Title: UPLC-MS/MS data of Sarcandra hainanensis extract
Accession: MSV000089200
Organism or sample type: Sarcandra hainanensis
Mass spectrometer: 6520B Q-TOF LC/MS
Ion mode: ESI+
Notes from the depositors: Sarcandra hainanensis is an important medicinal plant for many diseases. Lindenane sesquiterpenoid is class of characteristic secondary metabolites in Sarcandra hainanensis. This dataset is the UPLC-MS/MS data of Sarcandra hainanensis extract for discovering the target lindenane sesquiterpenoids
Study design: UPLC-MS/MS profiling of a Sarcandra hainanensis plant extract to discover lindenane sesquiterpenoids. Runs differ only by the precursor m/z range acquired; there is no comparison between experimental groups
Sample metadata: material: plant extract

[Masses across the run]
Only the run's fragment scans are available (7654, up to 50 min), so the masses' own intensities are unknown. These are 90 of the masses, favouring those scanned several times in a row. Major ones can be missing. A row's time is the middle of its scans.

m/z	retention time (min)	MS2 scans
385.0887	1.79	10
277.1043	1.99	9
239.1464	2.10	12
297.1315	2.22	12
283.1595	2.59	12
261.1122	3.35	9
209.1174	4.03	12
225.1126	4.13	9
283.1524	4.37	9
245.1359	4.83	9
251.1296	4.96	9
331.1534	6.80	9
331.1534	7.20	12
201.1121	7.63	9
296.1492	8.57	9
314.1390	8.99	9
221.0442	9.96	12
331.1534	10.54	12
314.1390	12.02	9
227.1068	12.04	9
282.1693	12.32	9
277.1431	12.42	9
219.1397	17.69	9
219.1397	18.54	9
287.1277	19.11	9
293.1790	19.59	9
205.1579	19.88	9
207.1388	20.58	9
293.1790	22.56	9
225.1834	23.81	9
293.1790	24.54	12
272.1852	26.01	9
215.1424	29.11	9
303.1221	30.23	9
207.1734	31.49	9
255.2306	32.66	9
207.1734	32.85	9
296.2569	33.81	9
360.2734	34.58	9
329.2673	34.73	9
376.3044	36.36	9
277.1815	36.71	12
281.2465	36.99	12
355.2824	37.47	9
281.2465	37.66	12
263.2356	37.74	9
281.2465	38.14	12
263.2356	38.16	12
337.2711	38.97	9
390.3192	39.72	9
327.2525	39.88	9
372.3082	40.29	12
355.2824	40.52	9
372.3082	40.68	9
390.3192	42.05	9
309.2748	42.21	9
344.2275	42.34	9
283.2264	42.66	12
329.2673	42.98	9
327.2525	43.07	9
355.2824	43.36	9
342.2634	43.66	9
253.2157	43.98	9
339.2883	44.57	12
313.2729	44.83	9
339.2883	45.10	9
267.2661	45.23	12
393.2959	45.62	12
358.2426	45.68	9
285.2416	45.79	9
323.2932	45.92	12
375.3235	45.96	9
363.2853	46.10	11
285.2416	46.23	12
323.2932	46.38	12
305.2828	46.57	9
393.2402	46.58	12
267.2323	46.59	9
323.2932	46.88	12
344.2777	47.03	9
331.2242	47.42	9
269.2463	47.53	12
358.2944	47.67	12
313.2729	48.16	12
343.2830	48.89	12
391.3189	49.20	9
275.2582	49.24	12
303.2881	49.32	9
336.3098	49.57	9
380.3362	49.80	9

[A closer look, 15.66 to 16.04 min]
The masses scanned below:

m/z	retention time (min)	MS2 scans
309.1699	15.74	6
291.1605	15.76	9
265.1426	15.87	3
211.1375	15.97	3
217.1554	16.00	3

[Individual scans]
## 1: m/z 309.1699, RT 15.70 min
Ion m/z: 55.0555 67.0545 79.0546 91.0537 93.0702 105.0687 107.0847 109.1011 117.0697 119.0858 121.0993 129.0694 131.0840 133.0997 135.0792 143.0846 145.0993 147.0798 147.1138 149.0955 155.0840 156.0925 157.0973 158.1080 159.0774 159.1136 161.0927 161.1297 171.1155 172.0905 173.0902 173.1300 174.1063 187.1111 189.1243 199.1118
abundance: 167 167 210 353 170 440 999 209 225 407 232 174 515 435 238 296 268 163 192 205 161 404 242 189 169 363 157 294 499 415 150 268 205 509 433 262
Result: Likely formula C17H24O5 ([M+H]+, ion C17H25O5+). A better scan would help confirm this.
Peak assignments:
- m/z 199.1118 C14H15O+
- m/z 187.1111 C13H15O+
- m/z 173.1300 C13H17+
- m/z 171.1155 C13H15+
- m/z 155.0840 C12H11+
- m/z 149.0955 C10H13O+
- m/z 147.0798 C10H11O+
- m/z 143.0846 C11H11+
- m/z 135.0792 C9H11O+
- m/z 119.0858 C9H11+
- m/z 117.0697 C9H9+
- m/z 109.1011 C8H13+
- m/z 107.0847 C8H11+
- m/z 105.0687 C8H9+
- m/z 93.0702 C7H9+
- m/z 91.0537 C7H7+
- m/z 79.0546 C6H7+
- m/z 67.0545 C5H7+
- m/z 55.0555 C4H7+

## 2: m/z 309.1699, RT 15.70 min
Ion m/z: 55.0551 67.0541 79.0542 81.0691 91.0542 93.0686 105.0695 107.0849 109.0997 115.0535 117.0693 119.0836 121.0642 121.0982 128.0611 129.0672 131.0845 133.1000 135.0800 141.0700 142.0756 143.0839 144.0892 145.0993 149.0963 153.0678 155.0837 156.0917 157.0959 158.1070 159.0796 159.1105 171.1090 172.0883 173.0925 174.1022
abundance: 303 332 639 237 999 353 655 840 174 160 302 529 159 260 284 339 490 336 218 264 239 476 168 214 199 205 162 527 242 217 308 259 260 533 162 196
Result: Likely formula C17H24O5 ([M+H]+, ion C17H25O5+). Likely class: Prenol lipids.
Peak assignments:
- m/z 159.0796 C11H11O+
- m/z 155.0837 C12H11+
- m/z 153.0678 C12H9+
- m/z 149.0963 C10H13O+
- m/z 143.0839 C11H11+
- m/z 141.0700 C11H9+
- m/z 135.0800 C9H11O+
- m/z 121.0642 C8H9O+
- m/z 119.0836 C9H11+
- m/z 117.0693 C9H9+
- m/z 115.0535 C9H7+
- m/z 109.0997 C8H13+
- m/z 107.0849 C8H11+
- m/z 105.0695 C8H9+
- m/z 93.0686 C7H9+
- m/z 91.0542 C7H7+
- m/z 81.0691 C6H9+
- m/z 79.0542 C6H7+
- m/z 67.0541 C5H7+
- m/z 55.0551 C4H7+

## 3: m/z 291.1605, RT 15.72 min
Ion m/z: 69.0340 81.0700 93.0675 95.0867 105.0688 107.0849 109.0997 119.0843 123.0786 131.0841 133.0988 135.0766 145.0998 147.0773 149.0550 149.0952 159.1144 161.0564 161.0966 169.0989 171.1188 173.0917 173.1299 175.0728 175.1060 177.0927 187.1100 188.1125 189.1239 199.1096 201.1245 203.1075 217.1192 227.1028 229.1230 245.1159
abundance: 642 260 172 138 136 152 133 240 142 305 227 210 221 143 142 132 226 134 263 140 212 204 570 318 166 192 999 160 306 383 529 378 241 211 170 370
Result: Ion formula probably C17H23O4+. This ion alone may not settle the call.
Peak assignments:
- m/z 245.1159 C15H17O3+ loss of C2H6O
- m/z 229.1230 C15H17O2+ loss of C2H6O2
- m/z 217.1192 C14H17O2+ loss of C3H6O2
- m/z 203.1075 C13H15O2+ loss of C4H8O2
- m/z 201.1245 C14H17O+ loss of C3H6O3
- m/z 199.1096 C14H15O+ loss of C3H8O3
- m/z 187.1100 C13H15O+
- m/z 169.0989 C13H13+
- m/z 161.0966 C11H13O+
- m/z 149.0952 C10H13O+
- m/z 123.0786 C8H11O+
- m/z 119.0843 C9H11+
- m/z 109.0997 C8H13+
- m/z 107.0849 C8H11+
- m/z 105.0688 C8H9+
- m/z 81.0700 C6H9+
- m/z 69.0340 C4H5O+

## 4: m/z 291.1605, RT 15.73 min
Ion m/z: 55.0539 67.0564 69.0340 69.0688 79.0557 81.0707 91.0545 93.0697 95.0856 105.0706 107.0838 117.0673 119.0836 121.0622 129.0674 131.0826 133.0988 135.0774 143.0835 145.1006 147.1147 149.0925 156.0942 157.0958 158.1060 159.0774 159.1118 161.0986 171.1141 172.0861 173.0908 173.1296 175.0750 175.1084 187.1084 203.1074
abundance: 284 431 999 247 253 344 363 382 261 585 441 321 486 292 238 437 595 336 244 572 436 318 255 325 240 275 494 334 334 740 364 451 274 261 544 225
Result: Ion formula probably C17H23O4+. This ion alone may not settle the call.

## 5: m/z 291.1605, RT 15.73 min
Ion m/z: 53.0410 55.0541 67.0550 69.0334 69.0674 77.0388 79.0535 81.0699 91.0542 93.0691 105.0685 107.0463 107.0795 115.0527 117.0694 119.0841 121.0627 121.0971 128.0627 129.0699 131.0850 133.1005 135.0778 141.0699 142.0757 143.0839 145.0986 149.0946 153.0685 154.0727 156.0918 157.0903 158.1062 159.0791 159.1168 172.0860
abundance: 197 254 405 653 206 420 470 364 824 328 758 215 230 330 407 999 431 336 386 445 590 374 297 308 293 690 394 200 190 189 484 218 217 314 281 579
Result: Ion formula probably C17H23O4+. This ion alone may not settle the call.
Peak assignments:
- m/z 159.1168 C12H15+
- m/z 159.0791 C11H11O+
- m/z 153.0685 C12H9+
- m/z 149.0946 C10H13O+
- m/z 143.0839 C11H11+
- m/z 141.0699 C11H9+
- m/z 121.0627 C8H9O+
- m/z 119.0841 C9H11+
- m/z 117.0694 C9H9+
- m/z 115.0527 C9H7+
- m/z 105.0685 C8H9+
- m/z 93.0691 C7H9+
- m/z 91.0542 C7H7+
- m/z 81.0699 C6H9+
- m/z 79.0535 C6H7+
- m/z 77.0388 C6H5+
- m/z 69.0334 C4H5O+
- m/z 67.0550 C5H7+
- m/z 55.0541 C4H7+

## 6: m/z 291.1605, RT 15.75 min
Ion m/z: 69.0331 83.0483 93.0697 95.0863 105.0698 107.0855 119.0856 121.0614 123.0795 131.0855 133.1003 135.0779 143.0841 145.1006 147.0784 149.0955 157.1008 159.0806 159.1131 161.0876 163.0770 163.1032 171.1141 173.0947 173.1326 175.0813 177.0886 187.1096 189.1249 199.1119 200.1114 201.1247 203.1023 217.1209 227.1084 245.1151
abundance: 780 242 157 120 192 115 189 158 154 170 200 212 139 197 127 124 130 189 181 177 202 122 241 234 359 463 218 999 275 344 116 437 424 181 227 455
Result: Ion formula probably C17H23O4+. This ion alone may not settle the call.
Peak assignments:
- m/z 245.1151 C15H17O3+ loss of C2H6O
- m/z 217.1209 C14H17O2+ loss of C3H6O2
- m/z 201.1247 C14H17O+ loss of C3H6O3
- m/z 199.1119 C14H15O+ loss of C3H8O3
- m/z 189.1249 C13H17O+
- m/z 187.1096 C13H15O+
- m/z 177.0886 C11H13O2+
- m/z 173.1326 C13H17+
- m/z 173.0947 C12H13O+
- m/z 159.0806 C11H11O+
- m/z 157.1008 C12H13+
- m/z 149.0955 C10H13O+
- m/z 147.0784 C10H11O+
- m/z 143.0841 C11H11+
- m/z 123.0795 C8H11O+
- m/z 119.0856 C9H11+
- m/z 107.0855 C8H11+
- m/z 105.0698 C8H9+
- m/z 95.0863 C7H11+
- m/z 93.0697 C7H9+
- m/z 83.0483 C5H7O+
- m/z 69.0331 C4H5O+

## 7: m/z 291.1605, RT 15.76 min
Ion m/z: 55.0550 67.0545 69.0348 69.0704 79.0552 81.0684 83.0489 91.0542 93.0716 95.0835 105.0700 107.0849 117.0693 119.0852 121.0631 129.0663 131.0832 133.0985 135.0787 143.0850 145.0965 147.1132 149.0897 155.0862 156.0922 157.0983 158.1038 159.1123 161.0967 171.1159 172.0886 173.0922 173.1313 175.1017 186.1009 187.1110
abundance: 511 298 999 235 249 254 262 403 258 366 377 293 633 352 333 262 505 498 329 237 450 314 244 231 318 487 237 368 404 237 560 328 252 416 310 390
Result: Ion formula probably C17H23O4+. This ion alone may not settle the call.
Peak assignments:
- m/z 187.1110 C13H15O+
- m/z 173.1313 C13H17+
- m/z 171.1159 C13H15+
- m/z 161.0967 C11H13O+
- m/z 155.0862 C12H11+
- m/z 143.0850 C11H11+
- m/z 135.0787 C9H11O+
- m/z 121.0631 C8H9O+
- m/z 119.0852 C9H11+
- m/z 117.0693 C9H9+
- m/z 107.0849 C8H11+
- m/z 105.0700 C8H9+
- m/z 95.0835 C7H11+
- m/z 91.0542 C7H7+
- m/z 83.0489 C5H7O+
- m/z 81.0684 C6H9+
- m/z 79.0552 C6H7+
- m/z 69.0704 C5H9+
- m/z 67.0545 C5H7+
- m/z 55.0550 C4H7+

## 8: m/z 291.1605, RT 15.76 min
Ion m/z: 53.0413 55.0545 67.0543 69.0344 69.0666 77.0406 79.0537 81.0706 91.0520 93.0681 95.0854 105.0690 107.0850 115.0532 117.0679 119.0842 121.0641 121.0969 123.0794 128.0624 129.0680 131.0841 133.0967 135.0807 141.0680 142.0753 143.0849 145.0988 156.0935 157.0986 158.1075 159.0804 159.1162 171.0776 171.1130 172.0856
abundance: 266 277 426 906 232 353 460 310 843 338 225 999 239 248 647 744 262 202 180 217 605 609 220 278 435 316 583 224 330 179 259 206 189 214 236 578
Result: Ion formula probably C17H23O4+. This ion alone may not settle the call.
Peak assignments:
- m/z 159.1162 C12H15+
- m/z 159.0804 C11H11O+
- m/z 143.0849 C11H11+
- m/z 141.0680 C11H9+
- m/z 135.0807 C9H11O+
- m/z 123.0794 C8H11O+
- m/z 121.0641 C8H9O+
- m/z 119.0842 C9H11+
- m/z 117.0679 C9H9+
- m/z 115.0532 C9H7+
- m/z 107.0850 C8H11+
- m/z 105.0690 C8H9+
- m/z 95.0854 C7H11+
- m/z 93.0681 C7H9+
- m/z 81.0706 C6H9+
- m/z 79.0537 C6H7+
- m/z 69.0344 C4H5O+
- m/z 67.0543 C5H7+
- m/z 55.0545 C4H7+

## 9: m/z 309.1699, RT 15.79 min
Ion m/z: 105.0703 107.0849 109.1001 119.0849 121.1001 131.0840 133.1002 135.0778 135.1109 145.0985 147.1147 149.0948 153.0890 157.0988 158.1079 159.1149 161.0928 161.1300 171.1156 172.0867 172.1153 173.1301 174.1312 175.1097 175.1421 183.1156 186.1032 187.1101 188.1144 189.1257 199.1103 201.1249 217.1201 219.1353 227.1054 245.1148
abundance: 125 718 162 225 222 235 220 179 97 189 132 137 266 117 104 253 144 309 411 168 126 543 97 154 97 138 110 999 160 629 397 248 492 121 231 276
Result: Likely formula C17H24O5 ([M+H]+, ion C17H25O5+). A better scan would help confirm this.
Peak assignments:
- m/z 245.1148 C15H17O3+
- m/z 227.1054 C15H15O2+
- m/z 219.1353 C14H19O2+ loss of C3H6O3
- m/z 217.1201 C14H17O2+ loss of C3H8O3
- m/z 201.1249 C14H17O+
- m/z 199.1103 C14H15O+
- m/z 189.1257 C13H17O+
- m/z 187.1101 C13H15O+
- m/z 183.1156 C14H15+
- m/z 175.1097 C12H15O+
- m/z 173.1301 C13H17+
- m/z 171.1156 C13H15+
- m/z 159.1149 C12H15+
- m/z 153.0890 C9H13O2+
- m/z 149.0948 C10H13O+
- m/z 147.1147 C11H15+
- m/z 119.0849 C9H11+
- m/z 109.1001 C8H13+
- m/z 107.0849 C8H11+
- m/z 105.0703 C8H9+

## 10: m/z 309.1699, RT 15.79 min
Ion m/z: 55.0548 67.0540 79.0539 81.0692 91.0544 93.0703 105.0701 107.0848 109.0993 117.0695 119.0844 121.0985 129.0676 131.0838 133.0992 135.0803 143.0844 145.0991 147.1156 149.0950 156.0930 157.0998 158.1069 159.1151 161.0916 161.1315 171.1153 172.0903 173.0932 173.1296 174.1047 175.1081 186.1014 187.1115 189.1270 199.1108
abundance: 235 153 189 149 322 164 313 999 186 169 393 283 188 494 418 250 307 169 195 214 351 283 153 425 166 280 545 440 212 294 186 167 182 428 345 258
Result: Small ions: 117.0695 C9H9+, 105.0701 C8H9+, 93.0703 C7H9+, 91.0544 C7H7+, 79.0539 C6H7+, 67.0540 C5H7+, 55.0548 C4H7+. Commonly read as 91.0544 (benzyl or tropylium), though other structures fit. Formula candidates: C18H21N4O+ 0.25; C17H25O5+ 0.20; C14H29O5S+ 0.10.

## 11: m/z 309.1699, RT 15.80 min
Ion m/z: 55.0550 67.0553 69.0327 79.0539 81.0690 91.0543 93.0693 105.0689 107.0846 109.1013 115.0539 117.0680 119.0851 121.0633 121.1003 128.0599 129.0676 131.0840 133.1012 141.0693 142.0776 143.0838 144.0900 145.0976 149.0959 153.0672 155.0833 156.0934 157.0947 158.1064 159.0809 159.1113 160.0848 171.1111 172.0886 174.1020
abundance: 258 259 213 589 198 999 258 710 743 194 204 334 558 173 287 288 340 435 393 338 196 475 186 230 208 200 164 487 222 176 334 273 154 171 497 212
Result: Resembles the [M+H]+ spectrum of 3-methylidene-4-[(E)-3-methyl-4-(4-methyl-5-oxooxolan-2-yl)but-2-enyl]oxolan-2-one (C=C1C(=O)OCC1CC=C(C)CC1CC(C)C(=O)O1, m/z 265.1434); the precursor differs by +C2H4O. Likely C17H24O5, observed as [M+H]+. The link is tentative.
Peak assignments:
- m/z 159.0809 C11H11O+
- m/z 155.0833 C12H11+
- m/z 149.0959 C10H13O+
- m/z 143.0838 C11H11+
- m/z 141.0693 C11H9+
- m/z 121.0633 C8H9O+
- m/z 119.0851 C9H11+
- m/z 117.0680 C9H9+
- m/z 115.0539 C9H7+
- m/z 107.0846 C8H11+
- m/z 105.0689 C8H9+
- m/z 93.0693 C7H9+
- m/z 91.0543 C7H7+
- m/z 81.0690 C6H9+
- m/z 79.0539 C6H7+
- m/z 69.0327 C4H5O+
- m/z 67.0553 C5H7+
- m/z 55.0550 C4H7+

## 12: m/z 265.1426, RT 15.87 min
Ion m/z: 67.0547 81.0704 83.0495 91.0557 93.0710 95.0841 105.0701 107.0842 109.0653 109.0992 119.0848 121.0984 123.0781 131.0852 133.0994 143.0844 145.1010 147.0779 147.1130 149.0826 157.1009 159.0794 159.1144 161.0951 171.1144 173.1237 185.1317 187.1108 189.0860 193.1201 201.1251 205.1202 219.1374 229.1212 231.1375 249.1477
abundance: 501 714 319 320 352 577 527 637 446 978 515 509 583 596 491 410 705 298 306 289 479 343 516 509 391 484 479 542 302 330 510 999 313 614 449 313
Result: Ion formula C15H21O4+; adduct and structure open.
Peak assignments:
- m/z 229.1212 C15H17O2+ loss of 2 H2O
- m/z 219.1374 C14H19O2+ loss of CH2O2
- m/z 205.1202 C13H17O2+ loss of C2H4O2
- m/z 201.1251 C14H17O+ loss of CH2O2 + H2O
- m/z 193.1201 C12H17O2+ loss of C3H4O2
- m/z 187.1108 C13H15O+ loss of C2H6O3
- m/z 185.1317 C14H17+ loss of CH4O4
- m/z 171.1144 C13H15+ loss of C2H6O4
- m/z 161.0951 C11H13O+
- m/z 159.0794 C11H11O+
- m/z 157.1009 C12H13+
- m/z 143.0844 C11H11+
- m/z 119.0848 C9H11+
- m/z 109.0992 C8H13+
- m/z 109.0653 C7H9O+
- m/z 107.0842 C8H11+
- m/z 105.0701 C8H9+
- m/z 95.0841 C7H11+
- m/z 83.0495 C5H7O+
- m/z 81.0704 C6H9+
- m/z 67.0547 C5H7+
Candidates for C15H22O5 [M+H-H2O]+, with the chance of each:
- artemisinin, CC1CCC2C(C)C(=O)OC3OC4(C)CCC1C32OO4: 0.12
- not listed: 0.88

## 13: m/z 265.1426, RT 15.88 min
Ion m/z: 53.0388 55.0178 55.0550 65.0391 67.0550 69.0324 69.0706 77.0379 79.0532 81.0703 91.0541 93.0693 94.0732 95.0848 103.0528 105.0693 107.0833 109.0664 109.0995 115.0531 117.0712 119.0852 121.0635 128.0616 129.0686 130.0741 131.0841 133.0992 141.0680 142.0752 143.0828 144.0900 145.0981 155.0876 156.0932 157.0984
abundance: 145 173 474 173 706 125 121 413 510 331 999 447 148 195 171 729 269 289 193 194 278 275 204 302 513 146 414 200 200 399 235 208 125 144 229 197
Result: Likely formula C15H20O4 ([M+H]+, ion C15H21O4+).
Peak assignments:
- m/z 141.0680 C11H9+
- m/z 121.0635 C8H9O+
- m/z 119.0852 C9H11+
- m/z 115.0531 C9H7+
- m/z 109.0995 C8H13+
- m/z 105.0693 C8H9+
- m/z 103.0528 C8H7+
- m/z 95.0848 C7H11+
- m/z 93.0693 C7H9+
- m/z 91.0541 C7H7+
- m/z 81.0703 C6H9+
- m/z 79.0532 C6H7+
- m/z 77.0379 C6H5+
- m/z 69.0706 C5H9+
- m/z 69.0324 C4H5O+
- m/z 67.0550 C5H7+
- m/z 65.0391 C5H5+
- m/z 55.0550 C4H7+
- m/z 55.0178 C3H3O+
- m/z 53.0388 C4H5+
Candidates for C15H20O4 [M+H]+, with the chance of each:
- C=C1C(=O)OCC1CC=C(C)CC1CC(C)C(=O)O1: 0.28
- not listed: 0.72

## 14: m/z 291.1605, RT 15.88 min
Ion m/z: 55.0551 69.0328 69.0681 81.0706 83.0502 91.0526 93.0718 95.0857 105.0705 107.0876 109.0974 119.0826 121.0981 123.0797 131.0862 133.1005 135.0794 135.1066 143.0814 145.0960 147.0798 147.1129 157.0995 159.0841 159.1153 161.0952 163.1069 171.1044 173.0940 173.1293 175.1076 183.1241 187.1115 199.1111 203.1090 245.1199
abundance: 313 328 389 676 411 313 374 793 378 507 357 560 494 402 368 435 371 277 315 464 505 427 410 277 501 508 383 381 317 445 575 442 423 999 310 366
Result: Neutral losses: C2H6O to 245.1199. Small ions: 95.0857 C7H11+, 83.0502 C5H7O+, 81.0706 C6H9+, 69.0681 C5H9+, 55.0551 C4H7+.

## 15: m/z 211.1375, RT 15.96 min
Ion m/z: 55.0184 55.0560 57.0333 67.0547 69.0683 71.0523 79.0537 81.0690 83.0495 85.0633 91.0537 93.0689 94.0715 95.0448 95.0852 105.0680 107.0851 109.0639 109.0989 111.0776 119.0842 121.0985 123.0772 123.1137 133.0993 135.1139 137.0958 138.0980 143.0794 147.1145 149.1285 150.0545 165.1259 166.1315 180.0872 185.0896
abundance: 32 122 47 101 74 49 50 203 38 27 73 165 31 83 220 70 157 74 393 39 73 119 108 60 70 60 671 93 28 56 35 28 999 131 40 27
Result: Unknown.

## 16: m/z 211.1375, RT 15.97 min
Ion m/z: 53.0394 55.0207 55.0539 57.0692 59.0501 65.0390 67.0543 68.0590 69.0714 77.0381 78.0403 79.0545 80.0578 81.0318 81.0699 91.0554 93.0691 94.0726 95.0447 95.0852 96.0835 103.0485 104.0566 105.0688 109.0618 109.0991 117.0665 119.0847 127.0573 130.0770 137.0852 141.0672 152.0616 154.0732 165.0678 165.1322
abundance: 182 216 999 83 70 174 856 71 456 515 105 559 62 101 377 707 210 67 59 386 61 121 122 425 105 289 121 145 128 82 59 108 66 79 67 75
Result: No confident match or formula.

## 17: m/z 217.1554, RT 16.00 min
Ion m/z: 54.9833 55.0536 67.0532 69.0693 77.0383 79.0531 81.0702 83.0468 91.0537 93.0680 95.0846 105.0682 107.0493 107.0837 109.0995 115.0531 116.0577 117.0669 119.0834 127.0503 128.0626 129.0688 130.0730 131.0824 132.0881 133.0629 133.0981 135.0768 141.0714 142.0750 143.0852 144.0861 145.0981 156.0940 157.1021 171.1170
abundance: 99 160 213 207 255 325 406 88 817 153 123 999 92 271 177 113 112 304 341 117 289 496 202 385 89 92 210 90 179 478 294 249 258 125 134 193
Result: Ion formula C15H21O+; adduct and structure open.
Peak assignments:
- m/z 171.1170 C13H15+ loss of C2H6O
- m/z 143.0852 C11H11+ loss of C4H10O
- m/z 133.0629 C9H9O+ loss of C6H12
- m/z 119.0834 C9H11+ loss of C6H10O
- m/z 115.0531 C9H7+
- m/z 109.0995 C8H13+
- m/z 107.0837 C8H11+
- m/z 107.0493 C7H7O+
- m/z 105.0682 C8H9+
- m/z 95.0846 C7H11+
- m/z 93.0680 C7H9+
- m/z 91.0537 C7H7+
- m/z 81.0702 C6H9+
- m/z 79.0531 C6H7+
- m/z 77.0383 C6H5+
- m/z 69.0693 C5H9+
- m/z 67.0532 C5H7+
- m/z 55.0536 C4H7+

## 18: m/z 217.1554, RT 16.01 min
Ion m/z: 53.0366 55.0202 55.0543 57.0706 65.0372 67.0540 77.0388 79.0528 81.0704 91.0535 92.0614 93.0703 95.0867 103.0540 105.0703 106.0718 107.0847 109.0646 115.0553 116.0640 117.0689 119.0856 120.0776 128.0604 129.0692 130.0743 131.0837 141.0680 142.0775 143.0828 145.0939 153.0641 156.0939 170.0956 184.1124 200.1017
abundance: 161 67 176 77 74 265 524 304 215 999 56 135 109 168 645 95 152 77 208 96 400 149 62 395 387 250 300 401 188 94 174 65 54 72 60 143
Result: Ion formula C15H21O+; adduct and structure open.
Peak assignments:
- m/z 119.0856 C9H11+ loss of C6H10O
- m/z 117.0689 C9H9+
- m/z 109.0646 C7H9O+
- m/z 107.0847 C8H11+
- m/z 105.0703 C8H9+
- m/z 103.0540 C8H7+
- m/z 93.0703 C7H9+
- m/z 91.0535 C7H7+
- m/z 81.0704 C6H9+
- m/z 79.0528 C6H7+
- m/z 77.0388 C6H5+
- m/z 67.0540 C5H7+
- m/z 65.0372 C5H5+
- m/z 57.0706 C4H9+
- m/z 55.0543 C4H7+

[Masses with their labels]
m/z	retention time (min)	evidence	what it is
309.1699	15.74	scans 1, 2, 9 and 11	probably C17H24O5 [M+H]+
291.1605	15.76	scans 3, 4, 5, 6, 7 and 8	tentatively C17H23O4+
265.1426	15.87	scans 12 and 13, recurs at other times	probably C15H20O4 [M+H]+ (perhaps background, or a peak's tail)
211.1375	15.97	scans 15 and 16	unknown
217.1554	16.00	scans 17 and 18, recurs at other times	C15H21O+ (perhaps background, or a peak's tail)